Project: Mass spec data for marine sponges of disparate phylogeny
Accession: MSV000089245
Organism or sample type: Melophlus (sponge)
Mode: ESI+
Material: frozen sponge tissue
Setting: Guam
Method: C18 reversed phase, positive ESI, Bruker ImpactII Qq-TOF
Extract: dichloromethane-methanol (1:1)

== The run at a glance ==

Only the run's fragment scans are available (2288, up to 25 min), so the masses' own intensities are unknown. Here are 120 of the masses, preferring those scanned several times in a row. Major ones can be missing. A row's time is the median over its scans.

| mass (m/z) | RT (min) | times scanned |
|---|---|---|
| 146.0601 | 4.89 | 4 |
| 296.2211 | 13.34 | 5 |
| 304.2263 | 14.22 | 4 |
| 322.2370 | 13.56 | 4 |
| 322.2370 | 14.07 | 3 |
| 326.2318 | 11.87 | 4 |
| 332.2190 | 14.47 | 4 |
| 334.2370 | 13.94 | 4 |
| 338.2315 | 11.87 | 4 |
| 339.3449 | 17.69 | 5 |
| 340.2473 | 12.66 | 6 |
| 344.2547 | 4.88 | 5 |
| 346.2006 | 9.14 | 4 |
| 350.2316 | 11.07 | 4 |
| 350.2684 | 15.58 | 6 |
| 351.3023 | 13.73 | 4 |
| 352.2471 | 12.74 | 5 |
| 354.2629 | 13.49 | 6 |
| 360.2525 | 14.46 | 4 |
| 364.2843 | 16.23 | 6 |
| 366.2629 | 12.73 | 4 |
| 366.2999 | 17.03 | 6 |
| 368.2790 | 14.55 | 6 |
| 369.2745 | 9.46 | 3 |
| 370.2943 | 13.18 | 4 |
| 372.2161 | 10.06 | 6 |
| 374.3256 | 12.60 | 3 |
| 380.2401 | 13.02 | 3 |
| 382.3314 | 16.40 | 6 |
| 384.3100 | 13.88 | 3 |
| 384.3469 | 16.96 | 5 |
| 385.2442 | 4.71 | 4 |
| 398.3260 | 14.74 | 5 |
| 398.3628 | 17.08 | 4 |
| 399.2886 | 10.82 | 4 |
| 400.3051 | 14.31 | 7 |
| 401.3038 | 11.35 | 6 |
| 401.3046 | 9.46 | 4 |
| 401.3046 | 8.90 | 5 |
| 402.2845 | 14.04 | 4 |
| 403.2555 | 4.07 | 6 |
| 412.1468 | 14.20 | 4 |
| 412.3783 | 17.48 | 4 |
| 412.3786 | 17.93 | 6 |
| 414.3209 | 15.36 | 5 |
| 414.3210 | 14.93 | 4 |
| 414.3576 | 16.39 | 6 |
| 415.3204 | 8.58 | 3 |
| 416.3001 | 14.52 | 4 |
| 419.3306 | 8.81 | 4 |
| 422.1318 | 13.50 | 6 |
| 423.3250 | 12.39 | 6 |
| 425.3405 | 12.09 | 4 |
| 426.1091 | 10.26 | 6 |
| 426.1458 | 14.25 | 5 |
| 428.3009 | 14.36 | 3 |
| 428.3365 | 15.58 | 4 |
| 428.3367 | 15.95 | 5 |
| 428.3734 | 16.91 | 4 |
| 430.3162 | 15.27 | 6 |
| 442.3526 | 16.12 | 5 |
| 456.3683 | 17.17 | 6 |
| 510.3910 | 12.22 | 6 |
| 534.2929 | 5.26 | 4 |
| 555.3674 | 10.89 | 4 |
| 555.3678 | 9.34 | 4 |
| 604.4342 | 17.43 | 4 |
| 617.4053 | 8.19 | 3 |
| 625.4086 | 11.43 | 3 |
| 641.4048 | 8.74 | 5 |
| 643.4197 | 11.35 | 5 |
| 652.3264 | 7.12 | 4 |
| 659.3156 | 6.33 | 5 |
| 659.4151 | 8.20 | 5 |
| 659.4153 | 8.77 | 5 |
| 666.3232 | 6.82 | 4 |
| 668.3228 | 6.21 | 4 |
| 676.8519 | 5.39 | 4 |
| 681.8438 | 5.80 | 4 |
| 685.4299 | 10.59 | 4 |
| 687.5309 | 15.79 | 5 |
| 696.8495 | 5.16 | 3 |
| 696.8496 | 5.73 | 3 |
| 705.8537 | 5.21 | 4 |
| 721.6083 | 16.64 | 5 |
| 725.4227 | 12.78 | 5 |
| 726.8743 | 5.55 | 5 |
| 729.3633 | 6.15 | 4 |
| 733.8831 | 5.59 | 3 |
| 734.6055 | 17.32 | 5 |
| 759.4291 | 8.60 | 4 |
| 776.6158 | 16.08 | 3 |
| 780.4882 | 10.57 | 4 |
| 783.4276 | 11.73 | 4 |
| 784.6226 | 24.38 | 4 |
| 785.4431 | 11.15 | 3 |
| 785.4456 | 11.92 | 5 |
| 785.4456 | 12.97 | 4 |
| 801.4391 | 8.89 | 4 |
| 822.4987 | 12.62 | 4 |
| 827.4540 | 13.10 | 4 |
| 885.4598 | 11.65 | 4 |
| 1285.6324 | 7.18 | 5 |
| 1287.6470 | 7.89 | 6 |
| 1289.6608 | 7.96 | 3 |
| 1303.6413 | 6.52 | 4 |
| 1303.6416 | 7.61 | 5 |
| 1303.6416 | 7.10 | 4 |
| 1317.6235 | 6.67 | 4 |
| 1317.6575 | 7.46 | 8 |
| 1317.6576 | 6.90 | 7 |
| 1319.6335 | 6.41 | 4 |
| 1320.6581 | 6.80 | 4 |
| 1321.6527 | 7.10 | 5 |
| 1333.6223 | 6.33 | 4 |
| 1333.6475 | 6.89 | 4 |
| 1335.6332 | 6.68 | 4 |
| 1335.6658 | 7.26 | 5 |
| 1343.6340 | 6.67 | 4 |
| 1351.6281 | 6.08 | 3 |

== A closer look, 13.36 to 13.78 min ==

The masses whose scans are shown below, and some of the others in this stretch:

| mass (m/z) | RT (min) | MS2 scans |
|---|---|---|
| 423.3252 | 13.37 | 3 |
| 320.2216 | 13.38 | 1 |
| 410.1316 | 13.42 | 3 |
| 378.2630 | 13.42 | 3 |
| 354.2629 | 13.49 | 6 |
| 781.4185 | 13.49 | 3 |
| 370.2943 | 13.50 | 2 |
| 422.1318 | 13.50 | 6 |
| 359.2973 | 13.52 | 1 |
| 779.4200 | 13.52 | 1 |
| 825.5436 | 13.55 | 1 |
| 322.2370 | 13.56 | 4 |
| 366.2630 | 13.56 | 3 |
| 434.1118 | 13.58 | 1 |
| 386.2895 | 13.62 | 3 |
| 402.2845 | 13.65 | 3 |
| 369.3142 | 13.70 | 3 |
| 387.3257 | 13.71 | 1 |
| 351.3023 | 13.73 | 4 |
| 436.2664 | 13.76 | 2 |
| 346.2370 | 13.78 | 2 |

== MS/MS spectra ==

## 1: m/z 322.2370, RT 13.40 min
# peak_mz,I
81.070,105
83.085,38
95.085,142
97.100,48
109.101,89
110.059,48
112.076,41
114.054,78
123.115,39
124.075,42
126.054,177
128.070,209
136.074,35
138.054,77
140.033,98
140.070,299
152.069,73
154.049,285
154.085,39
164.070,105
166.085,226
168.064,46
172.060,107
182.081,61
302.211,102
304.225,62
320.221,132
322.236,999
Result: Ion C19H32NO3+, likely [M+H]+ of C19H31NO3; structure open. Estimated probability 0.84.
Peak assignments:
- 81.070 C6H9+
- 83.085 C6H11+
- 95.085 C7H11+
- 97.100 C7H13+
- 109.101 C8H13+
- 110.059 C6H8NO+
- 112.076 C6H10NO+
- 114.054 C5H8NO2+
- 124.075 C7H10NO+
- 126.054 C6H8NO2+
- 128.070 C6H10NO2+
- 138.054 C7H8NO2+
- 140.070 C7H10NO2+
- 154.085 C8H12NO2+
- 182.081 C9H12NO3+
- 322.236 C19H32NO3+ precursor

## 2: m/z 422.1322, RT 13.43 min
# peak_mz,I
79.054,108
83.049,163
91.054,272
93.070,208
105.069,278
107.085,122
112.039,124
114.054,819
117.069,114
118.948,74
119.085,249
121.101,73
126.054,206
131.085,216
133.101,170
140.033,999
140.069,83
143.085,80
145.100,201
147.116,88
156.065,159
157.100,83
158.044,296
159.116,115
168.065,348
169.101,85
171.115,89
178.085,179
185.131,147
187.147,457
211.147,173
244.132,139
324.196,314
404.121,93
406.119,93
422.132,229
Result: Fragments with one fitting formula: 169.101 C13H13+, 159.116 C12H15+, 157.100 C12H13+, 143.085 C11H11+, 140.033 C6H6NO3+, 133.101 C10H13+, 131.085 C10H11+, 121.101 C9H13+, 119.085 C9H11+, 117.069 C9H9+, 114.054 C5H8NO2+, 112.039 C5H6NO2+, 107.085 C8H11+, 105.069 C8H9+, 93.070 C7H9+, 91.054 C7H7+, 79.054 C6H7+. Commonly read as 91.054 (benzyl or tropylium), though other structures fit. Ranked ion formulas (unconfirmed): C15H25N3O9P+, score 0.24; C21H29BrNO3+, score 0.12. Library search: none.

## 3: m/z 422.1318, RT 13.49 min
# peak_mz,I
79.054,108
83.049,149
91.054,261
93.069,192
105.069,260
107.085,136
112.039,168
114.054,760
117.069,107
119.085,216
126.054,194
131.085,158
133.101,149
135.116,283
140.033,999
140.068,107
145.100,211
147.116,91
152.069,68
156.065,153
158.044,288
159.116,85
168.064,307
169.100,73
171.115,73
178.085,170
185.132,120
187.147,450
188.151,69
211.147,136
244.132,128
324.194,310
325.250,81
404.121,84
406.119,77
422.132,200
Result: Fragments with one fitting formula: 169.100 C13H13+, 147.116 C11H15+, 145.100 C11H13+, 140.033 C6H6NO3+, 135.116 C10H15+, 133.101 C10H13+, 131.085 C10H11+, 119.085 C9H11+, 117.069 C9H9+, 114.054 C5H8NO2+, 112.039 C5H6NO2+, 107.085 C8H11+, 105.069 C8H9+, 93.069 C7H9+, 91.054 C7H7+, 79.054 C6H7+. Commonly read as 91.054 (benzyl or tropylium), though other structures fit. No confident formula. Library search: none.

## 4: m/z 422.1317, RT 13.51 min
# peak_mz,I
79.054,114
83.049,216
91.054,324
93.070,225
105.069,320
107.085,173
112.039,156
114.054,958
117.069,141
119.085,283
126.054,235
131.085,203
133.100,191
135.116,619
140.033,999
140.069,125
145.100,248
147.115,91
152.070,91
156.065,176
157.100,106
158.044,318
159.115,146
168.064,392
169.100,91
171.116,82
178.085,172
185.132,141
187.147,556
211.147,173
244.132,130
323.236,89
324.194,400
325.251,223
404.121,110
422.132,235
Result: Precursor loses H2O to 404.121. Fragments with one fitting formula: 171.116 C13H15+, 135.116 C10H15+, 133.100 C10H13+, 131.085 C10H11+, 119.085 C9H11+, 117.069 C9H9+, 114.054 C5H8NO2+, 112.039 C5H6NO2+, 107.085 C8H11+, 105.069 C8H9+, 93.070 C7H9+, 91.054 C7H7+, 79.054 C6H7+. Commonly read as 91.054 (benzyl or tropylium), though other structures fit. No confident formula. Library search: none.

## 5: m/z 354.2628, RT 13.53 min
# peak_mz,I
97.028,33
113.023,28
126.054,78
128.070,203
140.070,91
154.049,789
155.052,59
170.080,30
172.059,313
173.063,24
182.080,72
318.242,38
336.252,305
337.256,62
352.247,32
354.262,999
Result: Ion C20H36NO4+, likely [M+H]+ of C20H35NO4; structure open. Estimated probability 0.97.
Peak assignments:
- 97.028 C5H5O2+
- 126.054 C6H8NO2+
- 128.070 C6H10NO2+
- 140.070 C7H10NO2+
- 154.049 C7H8NO3+
- 172.059 C7H10NO4+
- 318.242 C20H32NO2+ (2 H2O lost)
- 336.252 C20H34NO3+ (H2O lost)
- 354.262 C20H36NO4+ precursor

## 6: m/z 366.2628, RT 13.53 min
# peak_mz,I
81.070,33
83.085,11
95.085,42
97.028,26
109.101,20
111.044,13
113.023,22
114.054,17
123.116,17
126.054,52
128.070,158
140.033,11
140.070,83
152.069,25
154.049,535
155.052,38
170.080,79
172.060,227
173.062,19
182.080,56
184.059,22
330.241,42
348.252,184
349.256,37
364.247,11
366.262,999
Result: Ion formula C21H36NO4+; adduct and structure open. Estimated probability 0.99.
Peak assignments:
- 81.070 C6H9+
- 95.085 C7H11+
- 97.028 C5H5O2+
- 113.023 C5H5O3+
- 126.054 C6H8NO2+
- 128.070 C6H10NO2+
- 140.070 C7H10NO2+
- 172.060 C7H10NO4+
- 182.080 C9H12NO3+
- 330.241 C21H32NO2+ (2 H2O lost)
- 348.252 C21H34NO3+ (H2O lost)
- 366.262 C21H36NO4+ precursor

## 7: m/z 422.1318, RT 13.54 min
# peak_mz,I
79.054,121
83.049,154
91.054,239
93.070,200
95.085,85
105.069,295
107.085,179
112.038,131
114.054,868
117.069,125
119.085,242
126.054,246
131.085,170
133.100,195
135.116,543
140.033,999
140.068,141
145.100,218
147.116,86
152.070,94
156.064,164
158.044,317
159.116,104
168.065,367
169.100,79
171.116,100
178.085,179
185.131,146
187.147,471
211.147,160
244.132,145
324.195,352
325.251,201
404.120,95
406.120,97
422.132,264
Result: Fragments with one fitting formula: 159.116 C12H15+, 147.116 C11H15+, 145.100 C11H13+, 140.033 C6H6NO3+, 135.116 C10H15+, 133.100 C10H13+, 131.085 C10H11+, 119.085 C9H11+, 117.069 C9H9+, 114.054 C5H8NO2+, 112.038 C5H6NO2+, 107.085 C8H11+, 105.069 C8H9+, 95.085 C7H11+, 93.070 C7H9+, 91.054 C7H7+, 79.054 C6H7+. Commonly read as 91.054 (benzyl or tropylium), though other structures fit. No confident formula. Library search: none.

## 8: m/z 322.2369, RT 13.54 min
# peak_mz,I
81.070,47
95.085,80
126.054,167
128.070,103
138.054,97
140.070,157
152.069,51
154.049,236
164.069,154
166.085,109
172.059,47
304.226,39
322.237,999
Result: Ion formula C19H32NO3+; adduct and structure open. Estimated probability 0.99.
Peak assignments:
- 81.070 C6H9+
- 95.085 C7H11+
- 126.054 C6H8NO2+
- 128.070 C6H10NO2+
- 138.054 C7H8NO2+
- 140.070 C7H10NO2+
- 304.226 C19H30NO2+ (H2O lost)
- 322.237 C19H32NO3+ precursor

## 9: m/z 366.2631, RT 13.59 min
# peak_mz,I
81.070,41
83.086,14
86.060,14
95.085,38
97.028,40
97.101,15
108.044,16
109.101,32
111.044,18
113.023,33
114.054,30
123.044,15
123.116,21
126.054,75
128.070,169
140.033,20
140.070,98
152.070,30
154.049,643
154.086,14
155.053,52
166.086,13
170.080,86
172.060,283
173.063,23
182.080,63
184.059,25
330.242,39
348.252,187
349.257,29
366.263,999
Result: Ion formula C21H36NO4+; adduct and structure open. Estimated probability 0.99.
Peak assignments:
- 81.070 C6H9+
- 95.085 C7H11+
- 97.028 C5H5O2+
- 109.101 C8H13+
- 113.023 C5H5O3+
- 114.054 C5H8NO2+
- 126.054 C6H8NO2+
- 128.070 C6H10NO2+
- 140.070 C7H10NO2+
- 152.070 C8H10NO2+
- 154.049 C7H8NO3+
- 170.080 C8H12NO3+
- 172.060 C7H10NO4+
- 330.242 C21H32NO2+ (2 H2O lost)
- 348.252 C21H34NO3+ (H2O lost)
- 366.263 C21H36NO4+ precursor

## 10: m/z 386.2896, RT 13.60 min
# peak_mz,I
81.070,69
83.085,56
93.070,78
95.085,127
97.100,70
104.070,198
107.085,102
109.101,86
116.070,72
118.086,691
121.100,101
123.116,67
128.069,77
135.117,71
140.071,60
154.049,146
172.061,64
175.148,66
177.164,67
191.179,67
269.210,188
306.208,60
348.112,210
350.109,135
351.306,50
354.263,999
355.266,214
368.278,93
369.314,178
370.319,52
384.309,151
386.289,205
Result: Ion C21H40NO5+, likely [M+H]+ of C21H39NO5; structure open. Estimated probability 0.77.
Peak assignments:
- 81.070 C6H9+
- 83.085 C6H11+
- 93.070 C7H9+
- 95.085 C7H11+
- 97.100 C7H13+
- 104.070 C4H10NO2+
- 107.085 C8H11+
- 109.101 C8H13+
- 116.070 C5H10NO2+
- 118.086 C5H12NO2+
- 123.116 C9H15+
- 135.117 C10H15+
- 140.071 C7H10NO2+
- 154.049 C7H8NO3+
- 172.061 C7H10NO4+
- 175.148 C13H19+
- 177.164 C13H21+
- 191.179 C14H23+
- 269.210 C16H29O3+
- 306.208 C18H28NO3+
- 354.263 C20H36NO4+ (CH4O lost)
- 368.278 C21H38NO4+ (H2O lost)
- 386.289 C21H40NO5+ precursor

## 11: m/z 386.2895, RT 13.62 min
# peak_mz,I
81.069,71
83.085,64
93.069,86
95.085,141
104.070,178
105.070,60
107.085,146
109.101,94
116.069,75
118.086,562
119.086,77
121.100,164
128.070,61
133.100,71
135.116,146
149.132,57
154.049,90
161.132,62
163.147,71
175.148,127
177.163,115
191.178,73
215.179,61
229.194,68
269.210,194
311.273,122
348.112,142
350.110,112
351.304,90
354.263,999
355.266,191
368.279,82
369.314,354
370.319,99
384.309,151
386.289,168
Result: Ion C21H40NO5+, likely [M+H]+ of C21H39NO5; structure open. Estimated probability 0.77.
Peak assignments:
- 81.069 C6H9+
- 83.085 C6H11+
- 93.069 C7H9+
- 95.085 C7H11+
- 104.070 C4H10NO2+
- 105.070 C8H9+
- 107.085 C8H11+
- 109.101 C8H13+
- 118.086 C5H12NO2+
- 119.086 C9H11+
- 121.100 C9H13+
- 128.070 C6H10NO2+
- 133.100 C10H13+
- 135.116 C10H15+
- 149.132 C11H17+
- 154.049 C7H8NO3+
- 161.132 C12H17+
- 175.148 C13H19+
- 177.163 C13H21+
- 269.210 C16H29O3+
- 354.263 C20H36NO4+ (CH4O lost)
- 368.279 C21H38NO4+ (H2O lost)
- 386.289 C21H40NO5+ precursor

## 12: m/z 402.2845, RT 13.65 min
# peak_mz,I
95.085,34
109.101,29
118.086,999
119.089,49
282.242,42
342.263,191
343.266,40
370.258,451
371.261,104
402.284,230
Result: Best ion formula, uncertain: C21H40NO6+. Estimated probability 0.61.
Peak assignments:
- 118.086 C5H12NO2+
- 282.242 C17H32NO2+
- 342.263 C19H36NO4+ (C2H4O2 lost)
- 370.258 C20H36NO5+ (CH4O lost)
- 402.284 C21H40NO6+ precursor

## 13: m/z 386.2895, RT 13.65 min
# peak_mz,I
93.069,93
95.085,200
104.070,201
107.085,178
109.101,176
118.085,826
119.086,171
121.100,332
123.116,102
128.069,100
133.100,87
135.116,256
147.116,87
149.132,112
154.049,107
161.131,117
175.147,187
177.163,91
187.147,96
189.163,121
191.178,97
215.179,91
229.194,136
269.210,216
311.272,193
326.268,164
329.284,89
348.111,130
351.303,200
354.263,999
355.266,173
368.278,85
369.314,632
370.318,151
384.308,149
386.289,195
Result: Ion C21H40NO5+, likely [M+H]+ of C21H39NO5; structure open. Estimated probability 0.77.
Peak assignments:
- 93.069 C7H9+
- 95.085 C7H11+
- 104.070 C4H10NO2+
- 107.085 C8H11+
- 109.101 C8H13+
- 118.085 C5H12NO2+
- 121.100 C9H13+
- 123.116 C9H15+
- 135.116 C10H15+
- 147.116 C11H15+
- 149.132 C11H17+
- 154.049 C7H8NO3+
- 175.147 C13H19+
- 177.163 C13H21+
- 191.178 C14H23+
- 269.210 C16H29O3+
- 326.268 C19H36NO3+ (C2H4O2 lost)
- 354.263 C20H36NO4+ (CH4O lost)
- 368.278 C21H38NO4+ (H2O lost)
- 386.289 C21H40NO5+ precursor

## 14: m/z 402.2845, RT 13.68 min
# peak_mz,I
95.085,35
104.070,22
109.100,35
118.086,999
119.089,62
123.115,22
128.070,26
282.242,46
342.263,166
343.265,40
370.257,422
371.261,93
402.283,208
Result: Best ion formula, uncertain: C21H40NO6+. Estimated probability 0.61.
Peak assignments:
- 118.086 C5H12NO2+
- 282.242 C17H32NO2+
- 342.263 C19H36NO4+ (C2H4O2 lost)
- 370.257 C20H36NO5+ (CH4O lost)
- 402.283 C21H40NO6+ precursor

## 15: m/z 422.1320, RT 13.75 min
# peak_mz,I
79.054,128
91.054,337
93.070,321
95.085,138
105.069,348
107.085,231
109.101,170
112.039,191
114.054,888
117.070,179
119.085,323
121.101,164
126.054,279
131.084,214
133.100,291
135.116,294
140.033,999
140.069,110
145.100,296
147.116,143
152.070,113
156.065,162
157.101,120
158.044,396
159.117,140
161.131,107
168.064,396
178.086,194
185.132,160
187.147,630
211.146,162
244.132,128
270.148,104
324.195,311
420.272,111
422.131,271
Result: Fragments with one fitting formula: 159.117 C12H15+, 157.101 C12H13+, 147.116 C11H15+, 145.100 C11H13+, 140.033 C6H6NO3+, 135.116 C10H15+, 133.100 C10H13+, 121.101 C9H13+, 119.085 C9H11+, 117.070 C9H9+, 114.054 C5H8NO2+, 112.039 C5H6NO2+, 109.101 C8H13+, 107.085 C8H11+, 105.069 C8H9+, 95.085 C7H11+, 93.070 C7H9+, 91.054 C7H7+, 79.054 C6H7+. Commonly read as 91.054 (benzyl or tropylium), though other structures fit. Ranked ion formulas (unconfirmed): C21H29BrNO3+, score 0.12. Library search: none.

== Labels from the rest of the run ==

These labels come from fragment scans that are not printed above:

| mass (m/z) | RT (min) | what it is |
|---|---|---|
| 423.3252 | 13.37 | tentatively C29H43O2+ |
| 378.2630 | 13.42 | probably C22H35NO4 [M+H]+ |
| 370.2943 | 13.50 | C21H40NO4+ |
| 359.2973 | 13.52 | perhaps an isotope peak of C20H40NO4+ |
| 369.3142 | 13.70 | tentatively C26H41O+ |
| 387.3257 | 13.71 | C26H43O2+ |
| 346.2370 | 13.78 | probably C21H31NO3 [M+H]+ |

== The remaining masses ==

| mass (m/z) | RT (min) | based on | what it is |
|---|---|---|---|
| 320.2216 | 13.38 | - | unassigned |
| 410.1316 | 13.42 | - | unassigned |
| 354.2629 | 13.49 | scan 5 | probably C20H35NO4 [M+H]+ |
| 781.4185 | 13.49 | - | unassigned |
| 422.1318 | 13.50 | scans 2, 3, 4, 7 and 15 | unassigned |
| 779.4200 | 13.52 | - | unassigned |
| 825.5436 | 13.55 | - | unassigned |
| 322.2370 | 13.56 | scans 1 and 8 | probably C19H31NO3 [M+H]+ |
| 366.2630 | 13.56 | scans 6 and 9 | C21H36NO4+ |
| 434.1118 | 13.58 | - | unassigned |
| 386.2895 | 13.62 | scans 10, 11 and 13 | probably C21H39NO5 [M+H]+ |
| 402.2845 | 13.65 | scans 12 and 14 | tentatively C21H40NO6+ |
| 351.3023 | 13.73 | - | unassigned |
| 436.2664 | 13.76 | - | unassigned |